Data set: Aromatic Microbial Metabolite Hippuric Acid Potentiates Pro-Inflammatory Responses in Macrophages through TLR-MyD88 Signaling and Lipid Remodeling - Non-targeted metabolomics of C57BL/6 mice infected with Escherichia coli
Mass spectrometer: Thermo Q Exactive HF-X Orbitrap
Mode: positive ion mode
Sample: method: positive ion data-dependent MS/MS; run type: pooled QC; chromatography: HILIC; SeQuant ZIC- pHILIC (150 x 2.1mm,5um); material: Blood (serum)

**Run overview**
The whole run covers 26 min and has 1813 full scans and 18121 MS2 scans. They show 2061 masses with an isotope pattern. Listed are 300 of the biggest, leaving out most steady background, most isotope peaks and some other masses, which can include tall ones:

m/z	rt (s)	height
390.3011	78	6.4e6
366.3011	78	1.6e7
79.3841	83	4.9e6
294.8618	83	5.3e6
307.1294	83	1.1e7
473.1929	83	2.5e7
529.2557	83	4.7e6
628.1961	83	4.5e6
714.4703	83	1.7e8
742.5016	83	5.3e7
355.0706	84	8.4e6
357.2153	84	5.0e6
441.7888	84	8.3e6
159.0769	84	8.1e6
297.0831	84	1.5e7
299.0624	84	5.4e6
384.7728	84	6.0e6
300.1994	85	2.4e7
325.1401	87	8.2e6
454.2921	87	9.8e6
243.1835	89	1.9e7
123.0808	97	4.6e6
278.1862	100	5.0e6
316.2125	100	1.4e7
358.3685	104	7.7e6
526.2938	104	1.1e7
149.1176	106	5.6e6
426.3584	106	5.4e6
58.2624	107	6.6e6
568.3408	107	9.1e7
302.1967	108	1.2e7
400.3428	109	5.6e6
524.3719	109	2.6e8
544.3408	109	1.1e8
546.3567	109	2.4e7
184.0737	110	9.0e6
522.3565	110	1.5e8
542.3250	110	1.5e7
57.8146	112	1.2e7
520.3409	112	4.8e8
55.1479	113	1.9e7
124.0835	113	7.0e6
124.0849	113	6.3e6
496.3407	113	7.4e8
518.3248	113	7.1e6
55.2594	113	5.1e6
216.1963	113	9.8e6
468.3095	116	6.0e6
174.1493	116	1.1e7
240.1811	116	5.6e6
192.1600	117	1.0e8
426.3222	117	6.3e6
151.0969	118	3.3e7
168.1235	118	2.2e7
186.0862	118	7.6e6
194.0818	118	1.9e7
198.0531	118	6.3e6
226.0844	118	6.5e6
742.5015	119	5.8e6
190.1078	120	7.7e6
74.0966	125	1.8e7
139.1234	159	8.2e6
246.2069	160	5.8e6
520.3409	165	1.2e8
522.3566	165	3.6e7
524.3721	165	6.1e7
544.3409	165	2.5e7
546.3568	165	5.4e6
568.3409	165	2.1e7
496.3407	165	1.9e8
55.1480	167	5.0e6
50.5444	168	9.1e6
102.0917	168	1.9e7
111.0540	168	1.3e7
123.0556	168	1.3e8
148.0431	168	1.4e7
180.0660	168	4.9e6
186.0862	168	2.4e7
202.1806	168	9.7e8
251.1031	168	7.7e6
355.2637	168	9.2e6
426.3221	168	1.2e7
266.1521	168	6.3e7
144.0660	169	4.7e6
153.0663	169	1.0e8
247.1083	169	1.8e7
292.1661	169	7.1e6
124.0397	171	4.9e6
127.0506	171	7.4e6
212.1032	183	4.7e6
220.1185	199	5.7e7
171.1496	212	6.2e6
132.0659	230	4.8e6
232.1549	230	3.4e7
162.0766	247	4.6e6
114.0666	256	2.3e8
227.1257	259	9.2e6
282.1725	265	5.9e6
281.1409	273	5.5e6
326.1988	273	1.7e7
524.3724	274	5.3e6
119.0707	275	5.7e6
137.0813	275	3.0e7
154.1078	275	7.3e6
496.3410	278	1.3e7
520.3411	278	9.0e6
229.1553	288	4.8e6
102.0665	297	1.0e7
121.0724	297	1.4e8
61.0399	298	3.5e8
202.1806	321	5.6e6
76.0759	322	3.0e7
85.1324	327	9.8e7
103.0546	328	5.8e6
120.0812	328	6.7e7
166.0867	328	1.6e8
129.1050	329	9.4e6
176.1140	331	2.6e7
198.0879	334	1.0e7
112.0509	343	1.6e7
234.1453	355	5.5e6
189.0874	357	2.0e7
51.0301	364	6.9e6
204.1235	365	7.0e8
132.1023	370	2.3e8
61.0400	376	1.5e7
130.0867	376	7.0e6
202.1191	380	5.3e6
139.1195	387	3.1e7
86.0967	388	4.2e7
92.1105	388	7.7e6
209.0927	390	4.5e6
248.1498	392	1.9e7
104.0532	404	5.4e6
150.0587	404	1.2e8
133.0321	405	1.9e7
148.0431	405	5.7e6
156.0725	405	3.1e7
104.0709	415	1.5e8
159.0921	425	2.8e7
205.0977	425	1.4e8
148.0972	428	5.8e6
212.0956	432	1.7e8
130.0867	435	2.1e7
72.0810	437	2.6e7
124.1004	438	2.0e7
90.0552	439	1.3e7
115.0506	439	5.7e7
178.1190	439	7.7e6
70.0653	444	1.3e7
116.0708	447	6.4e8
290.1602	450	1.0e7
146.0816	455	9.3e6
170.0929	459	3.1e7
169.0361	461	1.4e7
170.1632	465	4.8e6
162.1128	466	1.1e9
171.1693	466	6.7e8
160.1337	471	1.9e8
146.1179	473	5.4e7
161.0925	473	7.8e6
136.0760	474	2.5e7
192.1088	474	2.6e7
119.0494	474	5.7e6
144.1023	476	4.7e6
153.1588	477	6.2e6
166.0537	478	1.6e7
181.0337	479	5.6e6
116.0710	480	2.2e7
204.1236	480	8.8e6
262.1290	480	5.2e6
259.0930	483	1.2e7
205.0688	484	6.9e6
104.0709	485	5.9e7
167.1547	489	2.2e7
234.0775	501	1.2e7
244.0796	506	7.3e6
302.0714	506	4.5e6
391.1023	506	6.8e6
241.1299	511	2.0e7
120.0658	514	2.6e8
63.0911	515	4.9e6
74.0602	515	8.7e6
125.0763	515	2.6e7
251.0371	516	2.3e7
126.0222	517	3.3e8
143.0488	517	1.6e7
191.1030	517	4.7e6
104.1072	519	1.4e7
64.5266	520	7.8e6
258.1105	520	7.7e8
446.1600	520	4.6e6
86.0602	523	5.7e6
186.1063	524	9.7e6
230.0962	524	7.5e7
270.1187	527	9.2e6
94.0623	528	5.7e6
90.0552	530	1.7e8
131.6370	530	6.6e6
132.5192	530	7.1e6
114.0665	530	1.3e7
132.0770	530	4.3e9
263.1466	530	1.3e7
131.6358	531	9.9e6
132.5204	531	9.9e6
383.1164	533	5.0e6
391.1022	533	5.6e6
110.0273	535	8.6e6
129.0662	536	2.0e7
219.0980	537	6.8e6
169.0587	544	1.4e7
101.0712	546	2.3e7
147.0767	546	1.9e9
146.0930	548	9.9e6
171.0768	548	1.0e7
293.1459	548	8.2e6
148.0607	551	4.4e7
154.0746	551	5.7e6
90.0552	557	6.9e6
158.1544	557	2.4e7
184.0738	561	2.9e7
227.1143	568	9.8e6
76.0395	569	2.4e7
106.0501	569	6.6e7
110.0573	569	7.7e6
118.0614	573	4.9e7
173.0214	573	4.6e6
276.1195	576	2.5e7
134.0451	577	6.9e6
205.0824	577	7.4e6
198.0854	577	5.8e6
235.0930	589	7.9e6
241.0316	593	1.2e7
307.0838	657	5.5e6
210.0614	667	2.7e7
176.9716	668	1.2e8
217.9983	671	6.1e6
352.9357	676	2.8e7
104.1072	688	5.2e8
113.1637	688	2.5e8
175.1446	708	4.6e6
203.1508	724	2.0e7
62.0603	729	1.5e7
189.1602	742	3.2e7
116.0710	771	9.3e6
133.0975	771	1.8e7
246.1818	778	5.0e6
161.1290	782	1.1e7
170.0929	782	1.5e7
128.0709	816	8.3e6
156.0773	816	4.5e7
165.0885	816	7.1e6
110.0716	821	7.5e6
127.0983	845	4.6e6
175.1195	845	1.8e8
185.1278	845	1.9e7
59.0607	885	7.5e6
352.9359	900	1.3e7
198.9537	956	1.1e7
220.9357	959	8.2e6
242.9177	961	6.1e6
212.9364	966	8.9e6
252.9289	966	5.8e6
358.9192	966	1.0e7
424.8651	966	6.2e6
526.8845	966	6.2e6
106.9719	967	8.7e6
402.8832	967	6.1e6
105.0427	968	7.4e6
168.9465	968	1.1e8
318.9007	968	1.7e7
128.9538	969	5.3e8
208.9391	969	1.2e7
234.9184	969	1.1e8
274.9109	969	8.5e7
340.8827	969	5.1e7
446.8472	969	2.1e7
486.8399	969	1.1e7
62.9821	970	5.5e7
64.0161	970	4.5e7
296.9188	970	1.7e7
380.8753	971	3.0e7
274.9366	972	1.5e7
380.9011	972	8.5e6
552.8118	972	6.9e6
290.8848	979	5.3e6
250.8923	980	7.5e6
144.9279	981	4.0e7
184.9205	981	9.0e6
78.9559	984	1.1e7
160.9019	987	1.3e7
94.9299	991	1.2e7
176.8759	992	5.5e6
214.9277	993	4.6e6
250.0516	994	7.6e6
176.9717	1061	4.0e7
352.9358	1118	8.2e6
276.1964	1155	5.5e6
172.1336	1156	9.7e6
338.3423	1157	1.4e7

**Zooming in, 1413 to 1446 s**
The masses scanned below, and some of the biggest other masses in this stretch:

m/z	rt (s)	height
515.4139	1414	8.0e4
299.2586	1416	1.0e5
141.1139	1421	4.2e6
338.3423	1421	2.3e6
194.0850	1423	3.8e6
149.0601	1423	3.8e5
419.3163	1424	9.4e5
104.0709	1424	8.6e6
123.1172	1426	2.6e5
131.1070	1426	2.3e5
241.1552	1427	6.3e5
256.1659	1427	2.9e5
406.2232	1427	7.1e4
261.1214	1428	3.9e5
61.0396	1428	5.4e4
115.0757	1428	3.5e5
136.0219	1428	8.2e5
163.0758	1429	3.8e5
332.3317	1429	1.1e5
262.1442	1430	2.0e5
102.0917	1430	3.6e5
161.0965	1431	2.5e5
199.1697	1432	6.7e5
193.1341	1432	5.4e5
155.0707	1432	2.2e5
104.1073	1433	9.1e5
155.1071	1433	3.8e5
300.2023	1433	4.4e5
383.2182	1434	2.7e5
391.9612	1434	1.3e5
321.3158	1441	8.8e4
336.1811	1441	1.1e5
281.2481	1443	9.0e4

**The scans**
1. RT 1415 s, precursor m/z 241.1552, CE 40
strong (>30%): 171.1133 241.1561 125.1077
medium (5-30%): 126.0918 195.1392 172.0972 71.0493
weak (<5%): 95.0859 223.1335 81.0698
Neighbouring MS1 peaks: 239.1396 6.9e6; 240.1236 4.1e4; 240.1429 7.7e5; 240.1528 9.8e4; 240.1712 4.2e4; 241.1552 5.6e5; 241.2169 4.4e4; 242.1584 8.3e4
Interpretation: Ion formula C12H21N2O3+; adduct and structure open. Likely class: Carboxylic acids and derivatives.
Peaks:
  m/z 71.0493 C4H7O+
  m/z 125.1077 C7H13N2+
  m/z 126.0918 C7H12NO+
  m/z 171.1133 C8H15N2O2+ (loss of C4H6O)
  m/z 172.0972 C8H14NO3+ (loss of C4H7N)
  m/z 241.1561 precursor

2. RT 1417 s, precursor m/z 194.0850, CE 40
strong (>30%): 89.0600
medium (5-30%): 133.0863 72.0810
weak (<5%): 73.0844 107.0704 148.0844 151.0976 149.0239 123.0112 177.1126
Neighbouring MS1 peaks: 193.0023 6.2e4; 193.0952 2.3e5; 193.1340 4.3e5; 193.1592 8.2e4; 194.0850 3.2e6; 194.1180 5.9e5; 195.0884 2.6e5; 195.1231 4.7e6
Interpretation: Ion formula C7H16NO3S+; adduct and structure open.
Peaks:
  m/z 72.0810 C4H10N+
  m/z 89.0600 C4H9O2+
  m/z 107.0704 C4H11O3+ (loss of C3H5NS)
  m/z 133.0863 C6H13O3+ (loss of CH3NS)

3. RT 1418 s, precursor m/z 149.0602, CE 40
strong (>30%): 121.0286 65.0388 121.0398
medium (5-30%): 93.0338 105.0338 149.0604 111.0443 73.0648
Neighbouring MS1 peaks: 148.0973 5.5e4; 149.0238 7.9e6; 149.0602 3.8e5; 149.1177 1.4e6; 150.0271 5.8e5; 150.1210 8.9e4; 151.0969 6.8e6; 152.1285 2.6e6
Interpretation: Ion formula C9H9O2+; adduct and structure open.
Ranked candidates for C9H10O3 [M+H-H2O]+:
  Ethyl salicylate, CCOC(=O)c1ccccc1O: 0.11
  2-Ethoxybenzoic acid, CCOc1ccccc1C(=O)O: 0.03
  none of these: 0.86
Peaks:
  m/z 65.0388 C5H5+ (loss of C4H4O2)
  m/z 93.0338 C6H5O+ (loss of C3H4O)
  m/z 105.0338 C7H5O+ (loss of C2H4O)
  m/z 111.0443 C6H7O2+ (loss of C3H2)
  m/z 121.0286 C7H5O2+ (loss of C2H4)
  m/z 149.0604 precursor

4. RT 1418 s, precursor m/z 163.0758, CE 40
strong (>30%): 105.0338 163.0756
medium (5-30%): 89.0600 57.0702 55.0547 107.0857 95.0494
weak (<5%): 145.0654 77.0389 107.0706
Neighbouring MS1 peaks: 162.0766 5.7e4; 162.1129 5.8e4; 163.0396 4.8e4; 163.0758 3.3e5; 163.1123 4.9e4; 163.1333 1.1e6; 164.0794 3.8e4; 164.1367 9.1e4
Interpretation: Ion formula C10H11O2+; adduct and structure open.
Ranked candidates for C10H10O2 [M+H]+:
  Benzoylacetone, CC(=O)CC(=O)c1ccccc1: 0.48
  Allyl benzoate, C=CCOC(=O)c1ccccc1: 0.10
  none of these: 0.42
Peaks:
  m/z 55.0547 C4H7+
  m/z 77.0389 C6H5+ (loss of C4H6O2)
  m/z 95.0494 C6H7O+ (loss of C4H4O)
  m/z 105.0338 C7H5O+ (loss of C3H6O)
  m/z 107.0857 C8H11+ (loss of C2O2)
  m/z 145.0654 C10H9O+ (loss of H2O)
  m/z 163.0756 precursor

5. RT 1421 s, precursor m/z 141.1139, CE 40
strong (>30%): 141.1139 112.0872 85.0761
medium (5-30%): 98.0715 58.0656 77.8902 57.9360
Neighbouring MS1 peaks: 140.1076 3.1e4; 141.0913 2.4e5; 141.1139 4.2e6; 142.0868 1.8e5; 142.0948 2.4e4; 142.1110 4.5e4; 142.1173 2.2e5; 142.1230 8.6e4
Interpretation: Likely Methenamine, C1N2CN3CN1CN(C2)C3 or a close isomer (C6H12N4, [M+H]+). Likely class: Diazinanes.
Ranked candidates for C6H12N4 [M+H]+:
  Methenamine, C1N2CN3CN1CN(C2)C3: 0.44
  none of these: 0.56
Peaks:
  m/z 58.0656 C3H8N+ (loss of C3H5N3)
  m/z 85.0761 C4H9N2+ (loss of C2H4N2)
  m/z 98.0715 C4H8N3+ (loss of C2H5N)
  m/z 112.0872 C5H10N3+ (loss of CH3N)
  m/z 141.1139 precursor

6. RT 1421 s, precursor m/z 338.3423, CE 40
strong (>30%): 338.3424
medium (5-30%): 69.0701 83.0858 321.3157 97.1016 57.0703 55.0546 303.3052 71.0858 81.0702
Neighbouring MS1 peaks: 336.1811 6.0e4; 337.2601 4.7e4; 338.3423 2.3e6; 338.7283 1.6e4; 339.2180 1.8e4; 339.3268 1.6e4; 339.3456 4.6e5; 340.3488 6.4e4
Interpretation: Ion C22H44NO+, likely [M+H]+ of C22H43NO; structure open. Likely class: Fatty Acyls.
Peaks:
  m/z 55.0546 C4H7+
  m/z 57.0703 C4H9+
  m/z 69.0701 C5H9+
  m/z 71.0858 C5H11+
  m/z 81.0702 C6H9+
  m/z 83.0858 C6H11+
  m/z 97.1016 C7H13+
  m/z 303.3052 C22H39+ (loss of H2O + NH3)
  m/z 321.3157 C22H41O+ (loss of NH3)
  m/z 338.3424 precursor

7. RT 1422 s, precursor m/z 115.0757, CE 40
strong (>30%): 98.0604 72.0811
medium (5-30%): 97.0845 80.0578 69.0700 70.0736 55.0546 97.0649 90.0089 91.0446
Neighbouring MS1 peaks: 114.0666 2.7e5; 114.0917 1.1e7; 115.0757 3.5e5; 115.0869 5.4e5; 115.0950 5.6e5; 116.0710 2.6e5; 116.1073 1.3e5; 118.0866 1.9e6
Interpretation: Ion C6H11O2+, likely [M+H]+ of C6H10O2; structure open. The spectrum may be mixed.

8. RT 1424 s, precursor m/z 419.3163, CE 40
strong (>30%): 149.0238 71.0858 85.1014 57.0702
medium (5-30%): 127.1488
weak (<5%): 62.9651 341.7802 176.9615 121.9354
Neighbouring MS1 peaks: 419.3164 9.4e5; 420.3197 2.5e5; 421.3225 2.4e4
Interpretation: Ion C26H43O4+, likely [M+H]+ of C26H42O4; structure open. Likely class: Benzene and substituted derivatives.
Peaks:
  m/z 57.0702 C4H9+
  m/z 71.0858 C5H11+
  m/z 85.1014 C6H13+
  m/z 127.1488 C9H19+
  m/z 149.0238 C8H5O3+

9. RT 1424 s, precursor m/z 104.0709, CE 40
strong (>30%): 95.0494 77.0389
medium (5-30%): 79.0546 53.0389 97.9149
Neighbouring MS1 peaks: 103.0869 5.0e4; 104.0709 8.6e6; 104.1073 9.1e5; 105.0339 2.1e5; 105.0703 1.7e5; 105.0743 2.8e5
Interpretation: Tentative composition C4H10NO2+. Much of the strong signal is not assigned to this ion.

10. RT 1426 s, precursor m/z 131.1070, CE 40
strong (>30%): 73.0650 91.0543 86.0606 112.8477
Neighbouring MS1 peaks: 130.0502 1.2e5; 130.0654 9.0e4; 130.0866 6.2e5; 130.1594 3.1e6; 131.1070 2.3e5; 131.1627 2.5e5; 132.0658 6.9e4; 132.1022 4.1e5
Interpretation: Ion C7H15O2+, likely [M+H]+ of C7H14O2; structure open. The spectrum may be mixed.

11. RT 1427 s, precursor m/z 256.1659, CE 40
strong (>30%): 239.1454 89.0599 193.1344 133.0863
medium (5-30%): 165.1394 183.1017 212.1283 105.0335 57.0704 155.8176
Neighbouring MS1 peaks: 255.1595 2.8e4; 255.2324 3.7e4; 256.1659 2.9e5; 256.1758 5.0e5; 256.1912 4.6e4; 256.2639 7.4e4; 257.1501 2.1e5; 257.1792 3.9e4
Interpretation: Tentative composition C12H22N3O3+. Another ion of the same compound would help confirm this. The spectrum may be mixed.
Peaks:
  m/z 57.0704 C4H9+
  m/z 105.0335 C7H5O+
  m/z 165.1394 C10H17N2+ (loss of C2H5NO3)
  m/z 183.1017 C10H15O3+ (loss of C2H7N3)
  m/z 193.1344 C11H17N2O+ (loss of CH5NO2)
  m/z 212.1283 C11H18NO3+ (loss of CH4N2)

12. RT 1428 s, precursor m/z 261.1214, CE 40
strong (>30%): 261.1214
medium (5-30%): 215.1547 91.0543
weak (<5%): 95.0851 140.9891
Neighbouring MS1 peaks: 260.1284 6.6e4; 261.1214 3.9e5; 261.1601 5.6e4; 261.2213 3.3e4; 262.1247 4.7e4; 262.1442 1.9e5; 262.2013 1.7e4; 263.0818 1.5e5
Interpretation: Tentative composition C12H18N2NaO3+.

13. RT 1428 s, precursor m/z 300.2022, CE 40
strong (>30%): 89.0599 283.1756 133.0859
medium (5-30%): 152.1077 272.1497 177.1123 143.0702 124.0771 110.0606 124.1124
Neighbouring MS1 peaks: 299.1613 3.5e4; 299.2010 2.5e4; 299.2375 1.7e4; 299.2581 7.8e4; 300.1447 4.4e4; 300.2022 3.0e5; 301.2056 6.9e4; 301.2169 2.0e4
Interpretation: Ion formula C12H30NO7+; adduct and structure open. Likely class: Organooxygen compounds.
Peaks:
  m/z 89.0599 C4H9O2+
  m/z 133.0859 C6H13O3+
  m/z 143.0702 C7H11O3+
  m/z 152.1077 C9H14NO+
  m/z 283.1756 C12H27O7+ (loss of NH3)

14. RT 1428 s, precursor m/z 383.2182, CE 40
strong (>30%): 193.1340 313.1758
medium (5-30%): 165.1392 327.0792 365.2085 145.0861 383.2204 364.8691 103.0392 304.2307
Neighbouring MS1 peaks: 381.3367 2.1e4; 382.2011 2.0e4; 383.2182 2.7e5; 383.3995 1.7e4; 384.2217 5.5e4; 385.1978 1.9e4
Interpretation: Ion C19H31N2O6+; neutral C19H30N2O6, RDBE 6; structure open.
Peaks:
  m/z 103.0392 C4H7O3+
  m/z 145.0861 C7H13O3+
  m/z 165.1392 C10H17N2+
  m/z 193.1340 C11H17N2O+
  m/z 313.1758 C15H25N2O5+ (loss of C4H6O)
  m/z 365.2085 C19H29N2O5+ (loss of H2O)
  m/z 383.2204 precursor

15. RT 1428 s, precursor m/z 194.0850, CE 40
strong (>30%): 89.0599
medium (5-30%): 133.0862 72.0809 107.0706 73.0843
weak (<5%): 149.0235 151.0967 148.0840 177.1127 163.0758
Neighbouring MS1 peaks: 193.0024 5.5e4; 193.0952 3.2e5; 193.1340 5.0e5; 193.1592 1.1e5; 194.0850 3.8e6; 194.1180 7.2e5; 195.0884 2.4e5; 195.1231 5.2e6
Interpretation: Tentative composition C7H16NO3S+.
Peaks:
  m/z 72.0809 C4H10N+
  m/z 89.0599 C4H9O2+
  m/z 107.0706 C4H11O3+ (loss of C3H5NS)
  m/z 133.0862 C6H13O3+ (loss of CH3NS)

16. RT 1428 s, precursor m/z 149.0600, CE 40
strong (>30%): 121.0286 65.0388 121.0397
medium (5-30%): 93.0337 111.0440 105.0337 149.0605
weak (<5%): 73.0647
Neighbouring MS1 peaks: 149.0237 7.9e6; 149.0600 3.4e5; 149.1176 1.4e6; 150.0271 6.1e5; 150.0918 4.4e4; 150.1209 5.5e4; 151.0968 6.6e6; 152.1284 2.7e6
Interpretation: Ion formula C9H9O2+; adduct and structure open.
Ranked candidates for C9H10O3 [M+H-H2O]+:
  Ethyl salicylate, CCOC(=O)c1ccccc1O: 0.11
  2-Ethoxybenzoic acid, CCOc1ccccc1C(=O)O: 0.03
  none of these: 0.86
Peaks:
  m/z 65.0388 C5H5+ (loss of C4H4O2)
  m/z 93.0337 C6H5O+ (loss of C3H4O)
  m/z 105.0337 C7H5O+ (loss of C2H4O)
  m/z 111.0440 C6H7O2+ (loss of C3H2)
  m/z 121.0286 C7H5O2+ (loss of C2H4)
  m/z 149.0605 precursor

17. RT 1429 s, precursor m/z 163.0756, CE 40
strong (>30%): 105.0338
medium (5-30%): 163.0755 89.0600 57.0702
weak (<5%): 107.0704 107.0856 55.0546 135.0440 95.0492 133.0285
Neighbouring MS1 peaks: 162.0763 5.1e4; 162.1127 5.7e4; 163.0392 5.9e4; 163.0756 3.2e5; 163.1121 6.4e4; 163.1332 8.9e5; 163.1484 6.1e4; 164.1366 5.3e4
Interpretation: Ion formula C10H11O2+; adduct and structure open.
Ranked candidates for C10H10O2 [M+H]+:
  Benzoylacetone, CC(=O)CC(=O)c1ccccc1: 0.48
  Allyl benzoate, C=CCOC(=O)c1ccccc1: 0.10
  none of these: 0.42
Peaks:
  m/z 105.0338 C7H5O+ (loss of C3H6O)
  m/z 107.0856 C8H11+ (loss of C2O2)
  m/z 163.0755 precursor

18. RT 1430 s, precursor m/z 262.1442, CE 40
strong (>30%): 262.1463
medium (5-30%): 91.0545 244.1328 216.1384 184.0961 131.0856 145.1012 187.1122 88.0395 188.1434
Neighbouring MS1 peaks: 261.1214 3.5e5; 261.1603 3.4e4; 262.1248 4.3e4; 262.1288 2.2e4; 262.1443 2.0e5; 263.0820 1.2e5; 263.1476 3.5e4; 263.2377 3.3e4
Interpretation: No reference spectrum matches. No confident formula. Losses from the precursor: H2O to 244.1328, CH2O2 to 216.1384, C2H5NO2 to 187.1122, C6H6 to 184.0961. By mass alone: 145.1012 C11H13+, 131.0856 C10H11+, 91.0545 C7H7+, 88.0395 C3H6NO2+. Possible markers: 91.0545 (benzyl or tropylium).

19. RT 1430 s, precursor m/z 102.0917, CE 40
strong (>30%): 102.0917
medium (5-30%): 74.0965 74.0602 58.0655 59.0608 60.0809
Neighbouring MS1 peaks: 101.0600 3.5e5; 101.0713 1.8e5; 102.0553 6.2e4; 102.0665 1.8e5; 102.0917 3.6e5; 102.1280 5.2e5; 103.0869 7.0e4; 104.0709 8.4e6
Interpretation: Ion formula C5H12NO+; adduct and structure open. Likely class: Carboxylic acids and derivatives.
Peaks:
  m/z 58.0655 C3H8N+ (loss of C2H4O)
  m/z 60.0809 C3H10N+ (loss of C2H2O)
  m/z 74.0602 C3H8NO+ (loss of C2H4)
  m/z 74.0965 C4H12N+ (loss of CO)
  m/z 102.0917 precursor

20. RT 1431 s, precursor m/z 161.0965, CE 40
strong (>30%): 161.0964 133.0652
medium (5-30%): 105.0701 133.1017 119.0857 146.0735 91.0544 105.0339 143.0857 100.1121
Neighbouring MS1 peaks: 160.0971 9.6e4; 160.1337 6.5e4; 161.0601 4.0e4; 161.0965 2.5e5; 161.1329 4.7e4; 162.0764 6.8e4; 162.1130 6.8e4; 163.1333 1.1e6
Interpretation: Ion formula C11H13O+; adduct and structure open. Possibly formed in the source.
Peaks:
  m/z 91.0544 C7H7+ (loss of C4H6O)
  m/z 105.0339 C7H5O+ (loss of C4H8)
  m/z 105.0701 C8H9+ (loss of C3H4O)
  m/z 119.0857 C9H11+ (loss of C2H2O)
  m/z 133.0652 C9H9O+ (loss of C2H4)
  m/z 133.1017 C10H13+ (loss of CO)
  m/z 143.0857 C11H11+ (loss of H2O)
  m/z 146.0735 C10H10O+•
  m/z 161.0964 precursor

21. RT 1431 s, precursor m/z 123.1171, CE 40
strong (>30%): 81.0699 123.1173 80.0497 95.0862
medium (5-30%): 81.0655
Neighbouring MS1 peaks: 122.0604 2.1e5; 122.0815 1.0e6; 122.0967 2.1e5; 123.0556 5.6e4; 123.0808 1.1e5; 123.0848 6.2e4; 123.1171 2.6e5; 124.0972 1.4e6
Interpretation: Ion formula C9H15+; adduct and structure open.
Peaks:
  m/z 81.0699 C6H9+ (loss of C3H6)
  m/z 95.0862 C7H11+ (loss of C2H4)
  m/z 123.1173 precursor

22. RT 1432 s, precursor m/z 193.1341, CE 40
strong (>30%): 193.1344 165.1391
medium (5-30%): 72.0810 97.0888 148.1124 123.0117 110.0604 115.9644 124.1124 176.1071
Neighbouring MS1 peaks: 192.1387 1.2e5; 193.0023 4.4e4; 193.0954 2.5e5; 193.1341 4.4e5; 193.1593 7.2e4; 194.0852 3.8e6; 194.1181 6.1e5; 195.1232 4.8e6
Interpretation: Ion formula C11H17N2O+; adduct and structure open.
Peaks:
  m/z 72.0810 C4H10N+
  m/z 110.0604 C6H8NO+ (loss of C5H9N)
  m/z 124.1124 C8H14N+ (loss of C3H3NO)
  m/z 148.1124 C10H14N+ (loss of CH3NO)
  m/z 165.1391 C10H17N2+ (loss of CO)
  m/z 176.1071 C11H14NO+ (loss of NH3)
  m/z 193.1344 precursor

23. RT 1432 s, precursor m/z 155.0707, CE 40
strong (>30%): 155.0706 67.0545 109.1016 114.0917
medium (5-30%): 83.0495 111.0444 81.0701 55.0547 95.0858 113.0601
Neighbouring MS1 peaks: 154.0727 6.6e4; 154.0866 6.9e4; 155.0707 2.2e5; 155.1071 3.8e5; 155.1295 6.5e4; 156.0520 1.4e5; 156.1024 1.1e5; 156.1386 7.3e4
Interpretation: Ion formula C8H11O3+; adduct and structure open. Possibly formed in the source.
Peaks:
  m/z 55.0547 C4H7+
  m/z 67.0545 C5H7+ (loss of C3H4O3)
  m/z 81.0701 C6H9+ (loss of C2H2O3)
  m/z 83.0495 C5H7O+ (loss of C3H4O2)
  m/z 111.0444 C6H7O2+ (loss of C2H4O)
  m/z 113.0601 C6H9O2+ (loss of C2H2O)
  m/z 155.0706 precursor

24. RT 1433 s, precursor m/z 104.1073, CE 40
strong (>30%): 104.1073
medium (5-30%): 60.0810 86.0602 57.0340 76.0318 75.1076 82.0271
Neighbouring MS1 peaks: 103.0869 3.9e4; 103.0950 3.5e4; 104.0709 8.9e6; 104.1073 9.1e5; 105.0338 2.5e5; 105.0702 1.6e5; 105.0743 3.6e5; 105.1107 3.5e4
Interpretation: Likely Choline, C[N+](C)(C)CCO or a close isomer (C5H14NO, [M]+). The spectrum may be mixed.

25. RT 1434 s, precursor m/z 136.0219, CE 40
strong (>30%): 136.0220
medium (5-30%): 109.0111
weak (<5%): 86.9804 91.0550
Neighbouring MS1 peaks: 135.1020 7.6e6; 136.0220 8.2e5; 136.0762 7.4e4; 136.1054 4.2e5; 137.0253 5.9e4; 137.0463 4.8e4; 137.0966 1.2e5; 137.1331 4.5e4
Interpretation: Ion formula C7H6NS+; adduct and structure open.
Peaks:
  m/z 109.0111 C6H5S+ (loss of HCN)
  m/z 136.0220 precursor

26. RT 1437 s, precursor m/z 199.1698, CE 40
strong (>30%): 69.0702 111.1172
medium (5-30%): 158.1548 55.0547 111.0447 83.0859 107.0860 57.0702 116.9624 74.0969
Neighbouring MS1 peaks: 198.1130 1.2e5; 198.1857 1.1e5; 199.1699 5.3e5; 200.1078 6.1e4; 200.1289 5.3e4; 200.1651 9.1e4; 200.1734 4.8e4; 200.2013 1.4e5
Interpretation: Ion formula C12H23O2+; adduct and structure open.
Peaks:
  m/z 55.0547 C4H7+
  m/z 57.0702 C4H9+
  m/z 69.0702 C5H9+
  m/z 83.0859 C6H11+
  m/z 107.0860 C8H11+
  m/z 111.1172 C8H15+ (loss of C4H8O2)

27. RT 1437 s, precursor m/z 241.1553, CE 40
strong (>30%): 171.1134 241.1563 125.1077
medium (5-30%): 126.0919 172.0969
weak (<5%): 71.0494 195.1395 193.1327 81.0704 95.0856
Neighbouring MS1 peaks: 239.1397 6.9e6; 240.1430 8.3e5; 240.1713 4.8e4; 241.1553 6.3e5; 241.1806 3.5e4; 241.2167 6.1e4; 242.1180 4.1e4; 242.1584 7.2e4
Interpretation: Ion formula C12H21N2O3+; adduct and structure open. Likely class: Carboxylic acids and derivatives.
Peaks:
  m/z 71.0494 C4H7O+
  m/z 125.1077 C7H13N2+
  m/z 126.0919 C7H12NO+
  m/z 171.1134 C8H15N2O2+ (loss of C4H6O)
  m/z 172.0969 C8H14NO3+ (loss of C4H7N)
  m/z 241.1563 precursor

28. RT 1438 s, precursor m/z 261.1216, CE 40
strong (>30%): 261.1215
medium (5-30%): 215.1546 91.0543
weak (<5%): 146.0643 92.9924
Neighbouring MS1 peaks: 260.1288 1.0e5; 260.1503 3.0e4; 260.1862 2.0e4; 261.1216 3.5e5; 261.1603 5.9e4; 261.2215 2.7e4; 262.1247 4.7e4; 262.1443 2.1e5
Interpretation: Tentative composition C12H18N2NaO3+. This scan alone may not settle the call.

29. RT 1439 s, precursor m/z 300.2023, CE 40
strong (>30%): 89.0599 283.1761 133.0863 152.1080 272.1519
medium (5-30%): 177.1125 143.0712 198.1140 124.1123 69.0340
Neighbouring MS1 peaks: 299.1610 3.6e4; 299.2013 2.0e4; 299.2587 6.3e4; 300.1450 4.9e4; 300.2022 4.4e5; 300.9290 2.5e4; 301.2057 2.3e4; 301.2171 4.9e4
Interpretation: Ion formula C12H30NO7+; adduct and structure open. Likely class: Organooxygen compounds.
Peaks:
  m/z 69.0340 C4H5O+
  m/z 89.0599 C4H9O2+
  m/z 133.0863 C6H13O3+
  m/z 143.0712 C7H11O3+
  m/z 152.1080 C9H14NO+
  m/z 283.1761 C12H27O7+ (loss of NH3)

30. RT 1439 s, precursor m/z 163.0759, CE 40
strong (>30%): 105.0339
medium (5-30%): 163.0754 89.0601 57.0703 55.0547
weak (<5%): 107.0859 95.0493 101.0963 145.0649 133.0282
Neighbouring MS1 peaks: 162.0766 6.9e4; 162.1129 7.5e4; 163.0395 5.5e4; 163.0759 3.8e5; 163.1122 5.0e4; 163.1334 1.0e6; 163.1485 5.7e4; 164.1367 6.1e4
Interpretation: Ion formula C10H11O2+; adduct and structure open.
Ranked candidates for C10H10O2 [M+H]+:
  Benzoylacetone, CC(=O)CC(=O)c1ccccc1: 0.48
  Allyl benzoate, C=CCOC(=O)c1ccccc1: 0.10
  none of these: 0.42
Peaks:
  m/z 55.0547 C4H7+
  m/z 95.0493 C6H7O+ (loss of C4H4O)
  m/z 105.0339 C7H5O+ (loss of C3H6O)
  m/z 107.0859 C8H11+ (loss of C2O2)
  m/z 145.0649 C10H9O+ (loss of H2O)
  m/z 163.0754 precursor

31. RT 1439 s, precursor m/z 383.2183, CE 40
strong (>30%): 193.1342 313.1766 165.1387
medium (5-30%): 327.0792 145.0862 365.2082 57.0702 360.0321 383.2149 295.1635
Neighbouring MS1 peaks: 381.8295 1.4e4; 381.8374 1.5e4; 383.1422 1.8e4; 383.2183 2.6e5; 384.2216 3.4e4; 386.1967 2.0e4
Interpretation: Level 4: C19H30N2O6 | [M+H]+.
Peaks:
  m/z 57.0702 C4H9+
  m/z 145.0862 C7H13O3+
  m/z 165.1387 C10H17N2+
  m/z 193.1342 C11H17N2O+
  m/z 313.1766 C15H25N2O5+ (loss of C4H6O)
  m/z 365.2082 C19H29N2O5+ (loss of H2O)
  m/z 383.2149 precursor

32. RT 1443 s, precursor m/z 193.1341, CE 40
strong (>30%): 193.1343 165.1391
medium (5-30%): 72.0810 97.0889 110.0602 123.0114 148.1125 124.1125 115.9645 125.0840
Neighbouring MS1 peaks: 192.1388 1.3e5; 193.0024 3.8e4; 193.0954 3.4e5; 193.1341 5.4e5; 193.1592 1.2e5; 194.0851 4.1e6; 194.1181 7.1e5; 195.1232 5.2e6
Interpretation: Ion formula C11H17N2O+; adduct and structure open.
Peaks:
  m/z 72.0810 C4H10N+
  m/z 110.0602 C6H8NO+ (loss of C5H9N)
  m/z 124.1125 C8H14N+ (loss of C3H3NO)
  m/z 148.1125 C10H14N+ (loss of CH3NO)
  m/z 165.1391 C10H17N2+ (loss of CO)
  m/z 193.1343 precursor

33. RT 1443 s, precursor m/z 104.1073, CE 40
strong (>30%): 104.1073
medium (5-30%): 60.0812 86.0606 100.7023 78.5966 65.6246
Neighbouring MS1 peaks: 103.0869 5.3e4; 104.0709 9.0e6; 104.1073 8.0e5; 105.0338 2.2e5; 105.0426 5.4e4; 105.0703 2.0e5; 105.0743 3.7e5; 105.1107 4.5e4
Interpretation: Likely Choline, C[N+](C)(C)CCO or a close isomer (C5H14NO, [M]+). The spectrum may be mixed.

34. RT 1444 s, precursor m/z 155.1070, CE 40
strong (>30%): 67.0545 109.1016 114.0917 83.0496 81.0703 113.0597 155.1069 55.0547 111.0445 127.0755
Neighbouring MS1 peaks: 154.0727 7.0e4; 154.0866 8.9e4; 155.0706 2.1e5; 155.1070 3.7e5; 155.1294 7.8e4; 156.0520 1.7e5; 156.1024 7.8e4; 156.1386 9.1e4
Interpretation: Ion C9H15O2+, likely [M+H]+ of C9H14O2; structure open. The spectrum may be mixed.
Peaks:
  m/z 55.0547 C4H7+
  m/z 67.0545 C5H7+ (loss of C4H8O2)
  m/z 81.0703 C6H9+ (loss of C3H6O2)
  m/z 83.0496 C5H7O+ (loss of C4H8O)
  m/z 109.1016 C8H13+ (loss of CH2O2)
  m/z 111.0445 C6H7O2+ (loss of C3H8)
  m/z 113.0597 C6H9O2+ (loss of C3H6)
  m/z 127.0755 C7H11O2+ (loss of C2H4)
  m/z 155.1069 precursor

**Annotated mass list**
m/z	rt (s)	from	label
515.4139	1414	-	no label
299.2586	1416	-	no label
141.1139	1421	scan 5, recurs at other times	likely Methenamine or an isomer, C6H12N4 [M+H]+, usually a lab contaminant (perhaps background, or a peak's tail)
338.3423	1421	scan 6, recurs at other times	probably C22H43NO [M+H]+ (perhaps background, or a peak's tail)
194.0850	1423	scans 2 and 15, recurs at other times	C7H16NO3S+ (perhaps background, or a peak's tail)
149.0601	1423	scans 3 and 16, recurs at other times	C9H9O2+ (perhaps background, or a peak's tail)
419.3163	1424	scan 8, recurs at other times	probably C26H42O4 [M+H]+ (perhaps background, or a peak's tail)
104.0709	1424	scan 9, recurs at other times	tentatively C4H10NO2+ (the spectrum may be mixed) (perhaps background, or a peak's tail)
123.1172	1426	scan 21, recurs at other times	C9H15+ (perhaps background, or a peak's tail)
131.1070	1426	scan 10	probably C7H14O2 [M+H]+ (the spectrum may be mixed)
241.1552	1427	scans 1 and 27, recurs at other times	C12H21N2O3+ (perhaps background, or a peak's tail)
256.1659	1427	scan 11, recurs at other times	tentatively C12H22N3O3+ (the spectrum may be mixed) (perhaps background, or a peak's tail)
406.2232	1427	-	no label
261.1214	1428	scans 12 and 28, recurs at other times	tentatively C12H18N2NaO3+ (perhaps background, or a peak's tail)
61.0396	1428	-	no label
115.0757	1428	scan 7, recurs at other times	probably C6H10O2 [M+H]+ (the spectrum may be mixed) (perhaps background, or a peak's tail)
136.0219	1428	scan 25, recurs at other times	C7H6NS+ (perhaps background, or a peak's tail)
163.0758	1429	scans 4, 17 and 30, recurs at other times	C10H11O2+ (perhaps background, or a peak's tail)
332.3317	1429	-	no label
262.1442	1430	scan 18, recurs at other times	no label (perhaps background, or a peak's tail)
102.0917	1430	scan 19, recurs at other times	C5H12NO+ (perhaps background, or a peak's tail)
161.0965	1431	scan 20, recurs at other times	C11H13O+ (perhaps background, or a peak's tail)
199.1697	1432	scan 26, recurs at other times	C12H23O2+ (perhaps background, or a peak's tail)
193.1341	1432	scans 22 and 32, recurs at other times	C11H17N2O+ (perhaps background, or a peak's tail)
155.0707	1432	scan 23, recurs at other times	C8H11O3+ (perhaps background, or a peak's tail)
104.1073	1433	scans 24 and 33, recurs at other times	likely Choline or an isomer, C5H14NO [M]+ (the spectrum may be mixed) (perhaps background, or a peak's tail)
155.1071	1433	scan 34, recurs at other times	probably C9H14O2 [M+H]+ (the spectrum may be mixed) (perhaps background, or a peak's tail)
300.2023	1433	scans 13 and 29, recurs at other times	C12H30NO7+ (perhaps background, or a peak's tail)
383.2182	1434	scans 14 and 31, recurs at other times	probably C19H30N2O6 [M+H]+ (perhaps background, or a peak's tail)
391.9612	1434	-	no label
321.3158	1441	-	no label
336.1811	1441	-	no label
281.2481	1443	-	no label